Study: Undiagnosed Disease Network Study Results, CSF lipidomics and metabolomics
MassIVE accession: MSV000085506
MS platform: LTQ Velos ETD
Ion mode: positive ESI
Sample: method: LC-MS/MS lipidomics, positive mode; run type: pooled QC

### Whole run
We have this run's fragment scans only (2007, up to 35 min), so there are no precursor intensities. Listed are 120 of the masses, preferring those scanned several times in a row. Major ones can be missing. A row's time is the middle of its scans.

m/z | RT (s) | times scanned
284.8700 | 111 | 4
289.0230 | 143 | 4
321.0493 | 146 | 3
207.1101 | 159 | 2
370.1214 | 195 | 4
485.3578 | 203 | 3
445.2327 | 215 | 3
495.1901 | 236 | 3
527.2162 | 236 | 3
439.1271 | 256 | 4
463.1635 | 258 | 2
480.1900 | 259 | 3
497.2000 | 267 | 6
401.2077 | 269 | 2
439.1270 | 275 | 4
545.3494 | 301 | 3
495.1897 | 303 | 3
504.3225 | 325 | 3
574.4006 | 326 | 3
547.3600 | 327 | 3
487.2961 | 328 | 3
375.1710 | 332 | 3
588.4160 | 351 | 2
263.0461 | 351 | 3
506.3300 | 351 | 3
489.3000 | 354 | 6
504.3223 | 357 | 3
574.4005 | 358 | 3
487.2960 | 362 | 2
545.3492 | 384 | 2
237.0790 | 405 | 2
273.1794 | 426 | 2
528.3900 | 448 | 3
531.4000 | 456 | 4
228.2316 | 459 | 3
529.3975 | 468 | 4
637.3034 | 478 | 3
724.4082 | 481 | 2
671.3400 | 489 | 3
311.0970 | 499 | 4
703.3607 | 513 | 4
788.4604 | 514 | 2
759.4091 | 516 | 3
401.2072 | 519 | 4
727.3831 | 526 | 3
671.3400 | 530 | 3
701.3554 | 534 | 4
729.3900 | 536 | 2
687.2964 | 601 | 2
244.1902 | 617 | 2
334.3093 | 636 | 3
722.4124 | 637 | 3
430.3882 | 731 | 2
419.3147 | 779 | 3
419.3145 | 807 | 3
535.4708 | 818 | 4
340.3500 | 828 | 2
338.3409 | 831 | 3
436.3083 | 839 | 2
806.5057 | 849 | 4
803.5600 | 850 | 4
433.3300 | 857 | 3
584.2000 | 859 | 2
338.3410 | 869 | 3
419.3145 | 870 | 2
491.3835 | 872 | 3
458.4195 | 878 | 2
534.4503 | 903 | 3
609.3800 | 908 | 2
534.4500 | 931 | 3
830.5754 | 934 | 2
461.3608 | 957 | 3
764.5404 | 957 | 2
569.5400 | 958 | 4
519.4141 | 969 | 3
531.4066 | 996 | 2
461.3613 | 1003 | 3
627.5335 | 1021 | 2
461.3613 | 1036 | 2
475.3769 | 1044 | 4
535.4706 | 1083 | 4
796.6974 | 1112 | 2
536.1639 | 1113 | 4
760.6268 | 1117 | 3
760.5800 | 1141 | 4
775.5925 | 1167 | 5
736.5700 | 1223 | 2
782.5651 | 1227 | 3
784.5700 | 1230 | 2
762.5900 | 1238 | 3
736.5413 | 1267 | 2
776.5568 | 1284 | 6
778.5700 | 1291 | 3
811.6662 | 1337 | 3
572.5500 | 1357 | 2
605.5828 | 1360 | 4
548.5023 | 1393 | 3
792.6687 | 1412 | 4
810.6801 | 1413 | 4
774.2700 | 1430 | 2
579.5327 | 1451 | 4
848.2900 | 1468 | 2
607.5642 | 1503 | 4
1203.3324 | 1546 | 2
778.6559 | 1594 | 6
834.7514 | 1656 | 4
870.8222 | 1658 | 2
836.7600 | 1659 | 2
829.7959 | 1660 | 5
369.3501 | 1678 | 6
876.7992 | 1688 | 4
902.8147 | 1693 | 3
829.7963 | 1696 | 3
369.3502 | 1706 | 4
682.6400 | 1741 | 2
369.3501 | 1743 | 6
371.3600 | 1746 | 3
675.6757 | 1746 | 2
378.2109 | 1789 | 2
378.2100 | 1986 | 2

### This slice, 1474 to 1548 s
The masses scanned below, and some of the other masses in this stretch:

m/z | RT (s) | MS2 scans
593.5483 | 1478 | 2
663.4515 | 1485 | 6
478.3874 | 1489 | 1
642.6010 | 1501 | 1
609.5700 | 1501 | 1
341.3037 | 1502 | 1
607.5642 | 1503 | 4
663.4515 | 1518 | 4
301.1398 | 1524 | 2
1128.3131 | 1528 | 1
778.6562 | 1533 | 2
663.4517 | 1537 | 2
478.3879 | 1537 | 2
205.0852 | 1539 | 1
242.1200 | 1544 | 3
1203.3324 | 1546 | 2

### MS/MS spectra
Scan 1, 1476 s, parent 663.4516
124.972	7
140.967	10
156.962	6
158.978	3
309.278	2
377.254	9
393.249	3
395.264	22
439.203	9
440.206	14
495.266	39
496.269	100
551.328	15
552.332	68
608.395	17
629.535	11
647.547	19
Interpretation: Tentative composition C42H64O4P+.

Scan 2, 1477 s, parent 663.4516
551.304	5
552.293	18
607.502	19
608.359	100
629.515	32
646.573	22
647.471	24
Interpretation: Ion formula C42H64O4P+; adduct and structure open. This scan alone may not settle the call. Much of the strong signal is not assigned to this ion.

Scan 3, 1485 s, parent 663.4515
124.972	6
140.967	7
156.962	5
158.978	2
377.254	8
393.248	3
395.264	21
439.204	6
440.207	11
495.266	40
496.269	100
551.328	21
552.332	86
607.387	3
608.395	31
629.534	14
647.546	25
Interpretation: [M+H]+ of C42H63O4P; best candidate, uncertain: Tris(2,4-di-tert-butylphenyl)phosphate, CC(C)(C)c1ccc(OP(=O)(Oc2ccc(C(C)(C)C)cc2C(C)(C)C)Oc2ccc(C(C)(C)C)cc2C(C)(C)C)c(C(C)(C)C)c1.

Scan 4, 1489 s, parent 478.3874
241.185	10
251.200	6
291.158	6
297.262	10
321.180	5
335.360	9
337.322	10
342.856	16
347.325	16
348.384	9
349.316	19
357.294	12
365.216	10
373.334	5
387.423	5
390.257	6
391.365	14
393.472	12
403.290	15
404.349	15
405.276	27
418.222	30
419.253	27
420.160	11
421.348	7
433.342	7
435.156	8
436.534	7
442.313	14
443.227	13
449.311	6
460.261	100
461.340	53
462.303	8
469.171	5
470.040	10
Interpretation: Tentative composition C29H52NO4+. This scan alone may not settle the call. Much of the strong signal is not assigned to this ion.

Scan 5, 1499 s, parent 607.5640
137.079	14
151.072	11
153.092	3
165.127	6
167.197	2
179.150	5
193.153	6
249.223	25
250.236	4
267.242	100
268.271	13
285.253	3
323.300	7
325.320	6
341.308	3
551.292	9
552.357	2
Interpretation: Ion formula C39H75O4+; adduct and structure open. This scan alone may not settle the call. Much of the strong signal is not assigned to this ion.

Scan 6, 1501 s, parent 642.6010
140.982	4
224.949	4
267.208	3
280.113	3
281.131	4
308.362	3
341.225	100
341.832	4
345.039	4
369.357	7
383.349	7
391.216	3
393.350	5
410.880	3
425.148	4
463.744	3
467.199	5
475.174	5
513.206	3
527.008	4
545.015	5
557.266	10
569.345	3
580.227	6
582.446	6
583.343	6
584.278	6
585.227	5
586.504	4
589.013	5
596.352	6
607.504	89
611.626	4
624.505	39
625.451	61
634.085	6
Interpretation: Tentative composition C39H80NO5+.

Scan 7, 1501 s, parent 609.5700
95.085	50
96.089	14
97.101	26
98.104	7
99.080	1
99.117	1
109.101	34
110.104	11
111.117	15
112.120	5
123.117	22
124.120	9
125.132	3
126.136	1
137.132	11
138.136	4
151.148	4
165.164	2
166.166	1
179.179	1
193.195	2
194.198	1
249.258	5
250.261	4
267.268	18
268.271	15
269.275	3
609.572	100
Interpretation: By mass alone: 151.148 C11H19+, 137.132 C10H17+, 125.132 C9H17+, 123.117 C9H15+, 111.117 C8H15+, 109.101 C8H13+, 97.101 C7H13+, 95.085 C7H11+. Candidate ion formulas, none certain: C41H73N2O+ 0.34.

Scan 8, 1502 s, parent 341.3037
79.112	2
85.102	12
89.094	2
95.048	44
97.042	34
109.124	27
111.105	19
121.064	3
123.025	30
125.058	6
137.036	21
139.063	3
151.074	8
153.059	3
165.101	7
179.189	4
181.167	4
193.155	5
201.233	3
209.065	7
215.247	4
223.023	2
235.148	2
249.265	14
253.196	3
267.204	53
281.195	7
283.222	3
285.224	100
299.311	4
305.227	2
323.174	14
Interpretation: Tentative composition C21H41O3+. This scan alone may not settle the call. Much of the strong signal is not assigned to this ion.

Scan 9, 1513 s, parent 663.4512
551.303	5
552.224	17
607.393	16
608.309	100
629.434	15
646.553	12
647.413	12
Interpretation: Ion formula C42H64O4P+; adduct and structure open. This scan alone may not settle the call. Much of the strong signal is not assigned to this ion.

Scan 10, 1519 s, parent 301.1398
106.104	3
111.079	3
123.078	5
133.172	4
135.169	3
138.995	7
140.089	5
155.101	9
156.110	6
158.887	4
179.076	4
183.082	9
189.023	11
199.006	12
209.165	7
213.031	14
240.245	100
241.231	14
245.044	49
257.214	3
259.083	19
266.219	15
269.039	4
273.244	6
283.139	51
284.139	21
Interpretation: Tentative composition C16H22NaO4+. This scan alone may not settle the call.

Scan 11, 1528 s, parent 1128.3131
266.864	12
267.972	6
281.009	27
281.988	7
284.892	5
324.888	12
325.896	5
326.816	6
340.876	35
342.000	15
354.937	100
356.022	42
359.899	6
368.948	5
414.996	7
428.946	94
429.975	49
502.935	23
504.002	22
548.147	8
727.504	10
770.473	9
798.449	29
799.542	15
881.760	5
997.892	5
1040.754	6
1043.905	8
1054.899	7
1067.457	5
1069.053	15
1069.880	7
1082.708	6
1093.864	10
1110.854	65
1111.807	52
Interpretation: Likely siloxane background ion. This scan alone may not settle the call.

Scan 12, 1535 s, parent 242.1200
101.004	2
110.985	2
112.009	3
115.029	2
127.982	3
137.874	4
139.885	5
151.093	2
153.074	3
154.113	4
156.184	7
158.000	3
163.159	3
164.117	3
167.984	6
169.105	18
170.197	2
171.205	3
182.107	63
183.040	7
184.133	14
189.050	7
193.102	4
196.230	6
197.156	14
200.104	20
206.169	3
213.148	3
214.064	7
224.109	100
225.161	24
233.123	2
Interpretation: Tentative composition C12H20NO2S+.

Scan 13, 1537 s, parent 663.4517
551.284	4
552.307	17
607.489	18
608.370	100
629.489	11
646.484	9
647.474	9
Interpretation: Ion formula C42H64O4P+; adduct and structure open. This scan alone may not settle the call. Much of the strong signal is not assigned to this ion.

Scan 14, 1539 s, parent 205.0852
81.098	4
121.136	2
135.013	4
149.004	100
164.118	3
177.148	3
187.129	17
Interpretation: Tentative composition C12H13O3+. This scan alone may not settle the call. Much of the strong signal is not assigned to this ion.

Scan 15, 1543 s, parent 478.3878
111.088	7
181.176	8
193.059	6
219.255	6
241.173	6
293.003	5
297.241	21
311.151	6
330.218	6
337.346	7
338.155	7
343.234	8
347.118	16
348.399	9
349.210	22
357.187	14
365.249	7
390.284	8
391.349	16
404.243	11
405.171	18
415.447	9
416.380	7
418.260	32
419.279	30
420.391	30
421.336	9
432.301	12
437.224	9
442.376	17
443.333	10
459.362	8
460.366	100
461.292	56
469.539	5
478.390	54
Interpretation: Tentative composition C29H52NO4+. This scan alone may not settle the call. Much of the strong signal is not assigned to this ion.

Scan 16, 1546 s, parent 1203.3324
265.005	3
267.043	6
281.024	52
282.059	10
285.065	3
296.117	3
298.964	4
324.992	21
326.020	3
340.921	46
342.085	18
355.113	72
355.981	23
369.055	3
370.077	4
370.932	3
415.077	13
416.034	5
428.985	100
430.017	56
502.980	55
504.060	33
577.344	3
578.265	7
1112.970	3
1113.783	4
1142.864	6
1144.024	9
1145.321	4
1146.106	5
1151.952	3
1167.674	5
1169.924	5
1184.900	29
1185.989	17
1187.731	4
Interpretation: Likely siloxane background ion. This scan alone may not settle the call.

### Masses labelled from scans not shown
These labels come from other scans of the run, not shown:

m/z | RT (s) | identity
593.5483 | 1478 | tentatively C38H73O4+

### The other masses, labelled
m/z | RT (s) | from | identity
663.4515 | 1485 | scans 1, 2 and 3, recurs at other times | tentatively Tris(2,4-di-tert-butylphenyl)phosphate, C42H63O4P [M+H]+, usually a lab contaminant (perhaps background, or a peak's tail)
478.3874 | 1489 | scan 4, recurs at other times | tentatively C29H52NO4+ (the spectrum may be mixed) (perhaps background, or a peak's tail)
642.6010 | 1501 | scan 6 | tentatively C39H80NO5+
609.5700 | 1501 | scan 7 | unknown
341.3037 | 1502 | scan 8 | tentatively C21H41O3+ (the spectrum may be mixed)
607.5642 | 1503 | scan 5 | probably C39H75O4+ (the spectrum may be mixed)
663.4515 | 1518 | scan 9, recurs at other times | probably C42H64O4P+ (the spectrum may be mixed) (perhaps background, or a peak's tail)
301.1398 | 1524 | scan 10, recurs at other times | tentatively C16H22NaO4+ (perhaps background, or a peak's tail)
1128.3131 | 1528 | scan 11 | probably a siloxane background ion
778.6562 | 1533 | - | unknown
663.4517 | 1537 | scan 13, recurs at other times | probably C42H64O4P+ (the spectrum may be mixed) (perhaps background, or a peak's tail)
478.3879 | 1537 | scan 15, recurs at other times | tentatively C29H52NO4+ (the spectrum may be mixed) (perhaps background, or a peak's tail)
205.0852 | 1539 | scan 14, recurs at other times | tentatively C12H13O3+ (the spectrum may be mixed) (perhaps background, or a peak's tail)
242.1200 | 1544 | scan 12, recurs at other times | tentatively C12H20NO2S+ (perhaps background, or a peak's tail)
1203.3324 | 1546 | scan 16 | probably a siloxane background ion